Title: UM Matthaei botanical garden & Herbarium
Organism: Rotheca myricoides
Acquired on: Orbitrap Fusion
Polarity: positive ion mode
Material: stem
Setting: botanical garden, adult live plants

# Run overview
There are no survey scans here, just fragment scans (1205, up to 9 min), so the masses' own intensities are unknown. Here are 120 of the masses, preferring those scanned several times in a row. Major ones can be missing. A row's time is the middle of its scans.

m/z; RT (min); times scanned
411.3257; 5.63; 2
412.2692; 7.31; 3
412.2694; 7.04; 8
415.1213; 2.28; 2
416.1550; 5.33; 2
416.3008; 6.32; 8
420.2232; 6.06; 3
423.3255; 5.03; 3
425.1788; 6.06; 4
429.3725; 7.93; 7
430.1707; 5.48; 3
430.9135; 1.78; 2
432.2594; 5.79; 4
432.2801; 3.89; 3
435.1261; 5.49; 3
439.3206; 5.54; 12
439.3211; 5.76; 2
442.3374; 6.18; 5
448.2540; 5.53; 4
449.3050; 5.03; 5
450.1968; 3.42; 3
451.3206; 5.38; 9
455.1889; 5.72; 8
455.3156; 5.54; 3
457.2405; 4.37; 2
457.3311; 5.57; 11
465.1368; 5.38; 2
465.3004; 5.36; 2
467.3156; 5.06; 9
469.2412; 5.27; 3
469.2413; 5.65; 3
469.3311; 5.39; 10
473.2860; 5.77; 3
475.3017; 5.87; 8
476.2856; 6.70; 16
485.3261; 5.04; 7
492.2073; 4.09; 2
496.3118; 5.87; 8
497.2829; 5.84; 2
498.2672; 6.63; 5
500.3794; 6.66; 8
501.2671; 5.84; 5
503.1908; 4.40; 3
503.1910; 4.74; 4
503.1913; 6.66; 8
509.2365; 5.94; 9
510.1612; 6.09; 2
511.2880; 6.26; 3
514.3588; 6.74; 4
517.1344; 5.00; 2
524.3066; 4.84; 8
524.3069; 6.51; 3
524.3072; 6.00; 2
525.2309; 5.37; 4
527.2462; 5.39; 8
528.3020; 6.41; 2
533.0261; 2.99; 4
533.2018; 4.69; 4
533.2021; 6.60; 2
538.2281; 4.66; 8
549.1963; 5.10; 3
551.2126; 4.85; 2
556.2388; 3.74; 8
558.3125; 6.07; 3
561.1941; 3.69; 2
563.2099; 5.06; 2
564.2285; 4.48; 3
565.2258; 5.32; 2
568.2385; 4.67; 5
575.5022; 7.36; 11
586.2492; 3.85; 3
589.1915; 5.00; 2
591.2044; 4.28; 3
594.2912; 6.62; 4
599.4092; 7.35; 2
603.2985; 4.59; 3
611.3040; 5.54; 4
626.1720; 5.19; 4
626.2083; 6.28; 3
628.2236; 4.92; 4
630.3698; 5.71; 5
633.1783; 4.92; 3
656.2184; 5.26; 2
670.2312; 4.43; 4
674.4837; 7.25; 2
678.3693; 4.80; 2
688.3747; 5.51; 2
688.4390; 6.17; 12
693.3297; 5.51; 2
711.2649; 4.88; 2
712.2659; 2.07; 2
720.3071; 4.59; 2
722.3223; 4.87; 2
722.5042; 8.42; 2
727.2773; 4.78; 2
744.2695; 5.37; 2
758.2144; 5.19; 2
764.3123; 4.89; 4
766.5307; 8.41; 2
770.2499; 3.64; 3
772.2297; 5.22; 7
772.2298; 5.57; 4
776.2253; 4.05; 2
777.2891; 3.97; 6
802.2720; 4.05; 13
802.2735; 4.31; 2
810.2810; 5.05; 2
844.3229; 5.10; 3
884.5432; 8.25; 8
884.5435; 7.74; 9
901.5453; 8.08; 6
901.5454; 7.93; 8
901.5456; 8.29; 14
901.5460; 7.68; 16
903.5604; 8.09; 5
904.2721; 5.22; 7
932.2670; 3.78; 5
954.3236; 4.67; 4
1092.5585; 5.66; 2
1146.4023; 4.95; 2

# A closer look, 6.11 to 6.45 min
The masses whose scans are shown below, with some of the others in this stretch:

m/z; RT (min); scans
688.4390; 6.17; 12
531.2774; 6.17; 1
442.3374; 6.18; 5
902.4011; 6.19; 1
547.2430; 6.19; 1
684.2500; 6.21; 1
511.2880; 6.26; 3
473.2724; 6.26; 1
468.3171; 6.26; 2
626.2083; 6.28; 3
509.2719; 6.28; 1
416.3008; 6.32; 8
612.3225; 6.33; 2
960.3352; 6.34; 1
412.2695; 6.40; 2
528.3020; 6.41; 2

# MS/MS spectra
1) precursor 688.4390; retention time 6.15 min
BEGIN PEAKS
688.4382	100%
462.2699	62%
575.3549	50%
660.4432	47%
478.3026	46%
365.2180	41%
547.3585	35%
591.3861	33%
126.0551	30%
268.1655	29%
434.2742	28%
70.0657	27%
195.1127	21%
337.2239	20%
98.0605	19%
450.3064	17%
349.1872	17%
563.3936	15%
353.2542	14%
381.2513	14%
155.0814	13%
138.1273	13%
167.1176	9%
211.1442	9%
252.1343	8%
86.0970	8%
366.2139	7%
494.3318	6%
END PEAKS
Ion C35H58N7O7+, likely [M+H]+ of C35H57N7O7; structure open. Estimated probability 1.00. Likely class: Carboxylic acids and derivatives.
Assigned peaks:
  688.4382 = C35H58N7O7+ precursor
  660.4432 = C34H58N7O6+ (loss of CO)
  591.3861 = C30H51N6O6+ (loss of C5H7NO)
  575.3549 = C29H47N6O6+
  478.3026 = C24H40N5O5+
  462.2699 = C23H36N5O5+
  450.3064 = C23H40N5O4+
  366.2139 = C17H28N5O4+
  365.2180 = C18H29N4O4+
  349.1872 = C17H25N4O4+
  337.2239 = C17H29N4O3+
  268.1655 = C13H22N3O3+
  252.1343 = C12H18N3O3+
  211.1442 = C11H19N2O2+
  195.1127 = C10H15N2O2+
  167.1176 = C9H15N2O+
  155.0814 = C7H11N2O2+
  138.1273 = C9H16N+
  126.0551 = C6H8NO2+
  98.0605 = C5H8NO+
  86.0970 = C5H12N+
  70.0657 = C4H8N+

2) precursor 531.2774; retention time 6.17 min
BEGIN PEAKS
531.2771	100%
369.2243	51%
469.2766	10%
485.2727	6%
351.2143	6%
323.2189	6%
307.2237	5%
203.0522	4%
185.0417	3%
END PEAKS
Ion C24H44NaO11+, likely [M+Na]+ of C24H44O11; structure open. Estimated probability 0.85.
Assigned peaks:
  531.2771 = C24H44NaO11+ precursor
  485.2727 = C23H42NaO9+ (loss of CH2O2)
  469.2766 = C23H42NaO8+ (loss of CH2O3)
  369.2243 = C18H34NaO6+
  351.2143 = C18H32NaO5+
  323.2189 = C17H32NaO4+
  307.2237 = C17H32NaO3+
  203.0522 = C6H12NaO6+
  185.0417 = C6H10NaO5+

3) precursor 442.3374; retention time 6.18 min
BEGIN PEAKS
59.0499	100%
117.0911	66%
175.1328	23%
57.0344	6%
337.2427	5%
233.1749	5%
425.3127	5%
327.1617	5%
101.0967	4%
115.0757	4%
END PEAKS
Likely PPG (7), CC(O)COC(C)COC(C)COC(C)COC(C)COC(C)COC(C)CO (C21H44O8, [M+NH4]+). Estimated probability 0.86.
Chance of each structure for C21H44O8 [M+NH4]+:
  PPG (7), CC(O)COC(C)COC(C)COC(C)COC(C)COC(C)COC(C)CO 86%
  CC(O)COCC(C)OCC(C)OCC(C)OCC(C)OCC(C)OCC(C)O 3%
  not listed 11%
Assigned peaks:
  233.1749 = C12H25O4+
  175.1328 = C9H19O3+
  117.0911 = C6H13O2+
  115.0757 = C6H11O2+
  101.0967 = C6H13O+
  59.0499 = C3H7O+
  57.0344 = C3H5O+

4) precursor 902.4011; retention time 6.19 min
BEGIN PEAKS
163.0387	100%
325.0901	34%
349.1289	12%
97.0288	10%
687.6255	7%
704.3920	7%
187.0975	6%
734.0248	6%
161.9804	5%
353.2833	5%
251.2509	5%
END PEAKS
Best ion formula, uncertain: C42H64NO20+. Estimated probability 0.51.
Assigned peaks:
  353.2833 = C25H37O+
  349.1289 = C18H21O7+
  187.0975 = C9H15O4+
  163.0387 = C9H7O3+
  97.0288 = C5H5O2+

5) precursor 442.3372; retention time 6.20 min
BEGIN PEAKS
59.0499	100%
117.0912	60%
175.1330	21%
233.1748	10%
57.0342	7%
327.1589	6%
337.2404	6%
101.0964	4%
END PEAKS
Likely PPG (7), CC(O)COC(C)COC(C)COC(C)COC(C)COC(C)COC(C)CO (C21H44O8, [M+NH4]+). Estimated probability 0.86.
Chance of each structure for C21H44O8 [M+NH4]+:
  PPG (7), CC(O)COC(C)COC(C)COC(C)COC(C)COC(C)COC(C)CO 86%
  CC(O)COCC(C)OCC(C)OCC(C)OCC(C)OCC(C)OCC(C)O 3%
  not listed 11%
Assigned peaks:
  233.1748 = C12H25O4+
  175.1330 = C9H19O3+
  117.0912 = C6H13O2+
  101.0964 = C6H13O+
  59.0499 = C3H7O+
  57.0342 = C3H5O+

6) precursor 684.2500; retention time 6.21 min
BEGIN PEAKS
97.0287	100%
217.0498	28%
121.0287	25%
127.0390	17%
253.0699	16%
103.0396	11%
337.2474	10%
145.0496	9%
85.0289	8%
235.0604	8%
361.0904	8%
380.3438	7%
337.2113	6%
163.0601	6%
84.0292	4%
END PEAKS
By mass alone: 163.0601 C6H11O5+, 145.0496 C6H9O4+, 127.0390 C6H7O3+, 97.0287 C5H5O2+.

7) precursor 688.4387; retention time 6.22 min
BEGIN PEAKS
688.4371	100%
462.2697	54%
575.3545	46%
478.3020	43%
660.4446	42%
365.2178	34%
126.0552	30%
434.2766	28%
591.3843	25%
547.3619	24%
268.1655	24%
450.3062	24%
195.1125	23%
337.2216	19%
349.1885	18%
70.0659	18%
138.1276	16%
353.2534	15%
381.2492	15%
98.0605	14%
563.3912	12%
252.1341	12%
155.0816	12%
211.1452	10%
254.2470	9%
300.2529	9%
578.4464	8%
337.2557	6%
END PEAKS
Ion C35H58N7O7+, likely [M+H]+ of C35H57N7O7; structure open. Estimated probability 0.99. Likely class: Carboxylic acids and derivatives.
Assigned peaks:
  688.4371 = C35H58N7O7+ precursor
  660.4446 = C34H58N7O6+ (loss of CO)
  575.3545 = C29H47N6O6+
  563.3912 = C29H51N6O5+
  478.3020 = C24H40N5O5+
  434.2766 = C22H36N5O4+
  381.2492 = C19H33N4O4+
  365.2178 = C18H29N4O4+
  353.2534 = C17H37O7+
  349.1885 = C19H27NO5+•
  337.2557 = C13H33N6O4+
  337.2216 = C16H33O7+
  300.2529 = C17H34NO3+
  268.1655 = C13H22N3O3+
  252.1341 = C12H18N3O3+
  211.1452 = C11H19N2O2+
  195.1125 = C10H15N2O2+
  155.0816 = C7H11N2O2+
  138.1276 = C9H16N+
  126.0552 = C6H8NO2+
  98.0605 = C5H8NO+
  70.0659 = C4H8N+

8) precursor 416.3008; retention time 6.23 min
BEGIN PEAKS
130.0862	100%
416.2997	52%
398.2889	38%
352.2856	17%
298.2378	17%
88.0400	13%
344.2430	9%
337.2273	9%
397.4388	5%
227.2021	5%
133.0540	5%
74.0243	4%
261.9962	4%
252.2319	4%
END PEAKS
Ion C22H42NO6+, likely [M+H]+ of C22H41NO6; structure open. Estimated probability 0.76.
Assigned peaks:
  416.2997 = C22H42NO6+ precursor
  352.2856 = C21H38NO3+ (loss of CH2O2 + H2O)
  344.2430 = C18H34NO5+ (loss of C4H8O)
  298.2378 = C17H32NO3+
  252.2319 = C16H30NO+
  130.0862 = C6H12NO2+
  88.0400 = C3H6NO2+
  74.0243 = C2H4NO2+

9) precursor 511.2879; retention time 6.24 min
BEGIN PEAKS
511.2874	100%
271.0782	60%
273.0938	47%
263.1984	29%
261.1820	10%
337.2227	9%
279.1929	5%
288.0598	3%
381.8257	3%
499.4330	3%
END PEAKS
Ranked ion formulas (unconfirmed): C25H44NaO9+, score 0.57. The first would be C25H44O9 as [M+Na]+. Assuming C25H44NaO9+: peaks explained: 337.2227 C16H33O7+, 279.1929 C15H28NaO3+, 273.0938 C10H18NaO7+, 271.0782 C10H16NaO7+, 263.1984 C15H28NaO2+, 261.1820 C15H26NaO2+.

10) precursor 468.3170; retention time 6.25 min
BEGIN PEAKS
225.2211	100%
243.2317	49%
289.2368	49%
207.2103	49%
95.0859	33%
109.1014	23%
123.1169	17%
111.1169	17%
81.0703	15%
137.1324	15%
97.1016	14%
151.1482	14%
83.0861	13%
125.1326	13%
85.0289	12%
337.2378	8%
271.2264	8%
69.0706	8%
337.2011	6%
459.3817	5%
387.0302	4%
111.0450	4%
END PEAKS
Ranked ion formulas (unconfirmed): C22H46NO9+, score 0.63. The first would be C22H42O9 as [M+NH4]+. Assuming C22H46NO9+: fragments: 337.2378 C20H33O4+, 337.2011 C19H29O5+, 289.2368 C16H33O4+, 271.2264 C16H31O3+, 243.2317 C15H31O2+, 225.2211 C15H29O+, 207.2103 C15H27+, 151.1482 C11H19+, 137.1324 C10H17+, 125.1326 C9H17+, 123.1169 C9H15+, 111.1169 C8H15+, 111.0450 C6H7O2+, 109.1014 C8H13+, 97.1016 C7H13+, 95.0859 C7H11+, 85.0289 C4H5O2+, 83.0861 C6H11+, 81.0703 C6H9+, 69.0706 C5H9+.

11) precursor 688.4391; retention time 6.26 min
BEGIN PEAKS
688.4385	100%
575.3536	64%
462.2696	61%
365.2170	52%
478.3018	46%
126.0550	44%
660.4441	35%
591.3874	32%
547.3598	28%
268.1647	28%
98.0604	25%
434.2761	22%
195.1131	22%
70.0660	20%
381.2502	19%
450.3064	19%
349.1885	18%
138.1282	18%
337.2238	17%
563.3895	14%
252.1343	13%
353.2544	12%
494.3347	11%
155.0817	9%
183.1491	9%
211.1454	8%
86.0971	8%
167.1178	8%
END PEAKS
Ion C35H58N7O7+, likely [M+H]+ of C35H57N7O7; structure open. Estimated probability 1.00.
Assigned peaks:
  688.4385 = C35H58N7O7+ precursor
  660.4441 = C34H58N7O6+ (loss of CO)
  591.3874 = C30H51N6O6+ (loss of C5H7NO)
  547.3598 = C28H47N6O5+
  494.3347 = C25H44N5O5+
  478.3018 = C24H40N5O5+
  450.3064 = C23H40N5O4+
  434.2761 = C22H36N5O4+
  381.2502 = C19H33N4O4+
  365.2170 = C16H27N7O3+•
  349.1885 = C19H27NO5+•
  337.2238 = C17H29N4O3+
  252.1343 = C12H18N3O3+
  195.1131 = C10H15N2O2+
  183.1491 = C10H19N2O+
  167.1178 = C9H15N2O+
  155.0817 = C7H11N2O2+
  138.1282 = C9H16N+
  126.0550 = C6H8NO2+
  98.0604 = C5H8NO+
  86.0971 = C5H12N+
  70.0660 = C4H8N+

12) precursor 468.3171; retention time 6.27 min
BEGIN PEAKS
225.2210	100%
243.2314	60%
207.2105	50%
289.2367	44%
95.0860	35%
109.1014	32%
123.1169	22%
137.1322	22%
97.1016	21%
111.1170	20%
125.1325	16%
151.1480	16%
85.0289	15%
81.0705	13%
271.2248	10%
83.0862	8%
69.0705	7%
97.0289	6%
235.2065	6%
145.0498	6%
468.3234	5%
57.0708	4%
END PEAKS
By mass alone: 151.1480 C11H19+, 145.0498 C6H9O4+, 137.1322 C10H17+, 125.1325 C9H17+, 123.1169 C9H15+, 111.1170 C8H15+, 109.1014 C8H13+, 97.1016 C7H13+, 97.0289 C5H5O2+, 95.0860 C7H11+, 85.0289 C4H5O2+. Ranked ion formulas (unconfirmed): C22H46NO9+, score 0.43.

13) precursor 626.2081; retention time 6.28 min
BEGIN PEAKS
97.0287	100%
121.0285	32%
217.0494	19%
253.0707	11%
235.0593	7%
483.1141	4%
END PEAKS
Ion C28H36NO15+, likely [M+NH4]+ of C28H32O15; structure open. Estimated probability 0.97.
Chance of each structure for C28H32O15 [M+NH4]+:
  O=C(O)CC(=O)OCC1OC(OCc2ccccc2)C(OC2OCC(O)(COC(=O)c3ccc(O)cc3)C2O)C(O)C1O (in silico) 15%
  not listed 85%
Assigned peaks:
  483.1141 = C21H23O13+
  253.0707 = C12H13O6+
  235.0593 = C12H11O5+
  217.0494 = C12H9O4+
  121.0285 = C7H5O2+
  97.0287 = C5H5O2+

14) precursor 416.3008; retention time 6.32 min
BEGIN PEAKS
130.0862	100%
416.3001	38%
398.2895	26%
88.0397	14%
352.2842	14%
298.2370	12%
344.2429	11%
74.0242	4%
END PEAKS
Ion C22H42NO6+, likely [M+H]+ of C22H41NO6; structure open. Estimated probability 0.77.
Assigned peaks:
  416.3001 = C22H42NO6+ precursor
  398.2895 = C22H40NO5+ (loss of H2O)
  352.2842 = C21H38NO3+ (loss of CH2O2 + H2O)
  344.2429 = C18H34NO5+ (loss of C4H8O)
  298.2370 = C17H32NO3+
  130.0862 = C6H12NO2+
  88.0397 = C3H6NO2+
  74.0242 = C2H4NO2+

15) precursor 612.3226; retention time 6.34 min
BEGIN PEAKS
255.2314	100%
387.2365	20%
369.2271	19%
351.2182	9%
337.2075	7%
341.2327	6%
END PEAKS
Best ion formula, uncertain: C31H43N6O7+. The selected precursor is its M+1 isotope peak. Estimated probability 0.57.

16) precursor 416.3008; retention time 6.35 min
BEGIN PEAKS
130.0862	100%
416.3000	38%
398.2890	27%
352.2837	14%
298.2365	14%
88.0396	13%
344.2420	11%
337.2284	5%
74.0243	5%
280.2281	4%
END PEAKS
Ion C22H42NO6+, likely [M+H]+ of C22H41NO6; structure open. Estimated probability 0.77.
Assigned peaks:
  416.3000 = C22H42NO6+ precursor
  352.2837 = C21H38NO3+ (loss of CH2O2 + H2O)
  280.2281 = C17H30NO2+
  130.0862 = C6H12NO2+
  88.0396 = C3H6NO2+
  74.0243 = C2H4NO2+

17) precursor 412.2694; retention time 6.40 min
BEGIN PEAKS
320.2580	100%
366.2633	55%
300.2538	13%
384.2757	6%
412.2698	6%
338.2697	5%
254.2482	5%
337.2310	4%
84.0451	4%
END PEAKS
The ion is C22H38NO6+. Estimated probability 0.99. Likely class: Carboxylic acids and derivatives.
Assigned peaks:
  412.2698 = C22H38NO6+ precursor
  384.2757 = C21H38NO5+ (loss of CO)
  366.2633 = C21H36NO4+ (loss of CH2O2)
  338.2697 = C20H36NO3+ (loss of C2H2O3)
  320.2580 = C20H34NO2+ (loss of C2H4O4)
  300.2538 = C17H34NO3+
  254.2482 = C16H32NO+
  84.0451 = C4H6NO+

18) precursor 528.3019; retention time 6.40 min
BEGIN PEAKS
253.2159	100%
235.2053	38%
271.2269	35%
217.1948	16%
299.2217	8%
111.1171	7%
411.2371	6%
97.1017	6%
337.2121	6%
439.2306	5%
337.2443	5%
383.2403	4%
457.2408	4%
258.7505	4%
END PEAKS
By mass alone: 111.1171 C8H15+, 97.1017 C7H13+.

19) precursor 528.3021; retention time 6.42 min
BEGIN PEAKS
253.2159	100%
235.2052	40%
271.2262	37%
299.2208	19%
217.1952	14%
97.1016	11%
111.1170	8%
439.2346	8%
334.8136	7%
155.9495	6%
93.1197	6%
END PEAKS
By mass alone: 111.1170 C8H15+, 97.1016 C7H13+.

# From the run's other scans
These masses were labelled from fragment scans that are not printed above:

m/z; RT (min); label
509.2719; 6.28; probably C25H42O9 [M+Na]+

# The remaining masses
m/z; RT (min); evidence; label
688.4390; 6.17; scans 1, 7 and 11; probably C35H57N7O7 [M+H]+
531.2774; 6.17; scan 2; probably C24H44O11 [M+Na]+
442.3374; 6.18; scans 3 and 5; likely PPG (7), C21H44O8 [M+NH4]+, usually a lab contaminant
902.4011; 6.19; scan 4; tentatively C42H64NO20+
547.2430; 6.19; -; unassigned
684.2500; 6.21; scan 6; unassigned
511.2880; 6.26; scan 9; unassigned
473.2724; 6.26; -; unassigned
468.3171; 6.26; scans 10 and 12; unassigned
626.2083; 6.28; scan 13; probably C28H32O15 [M+NH4]+
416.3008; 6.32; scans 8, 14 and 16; probably C22H41NO6 [M+H]+
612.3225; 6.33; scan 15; perhaps an isotope peak of C31H43N6O7+
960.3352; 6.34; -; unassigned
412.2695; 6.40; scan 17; C22H38NO6+
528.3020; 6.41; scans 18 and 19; unassigned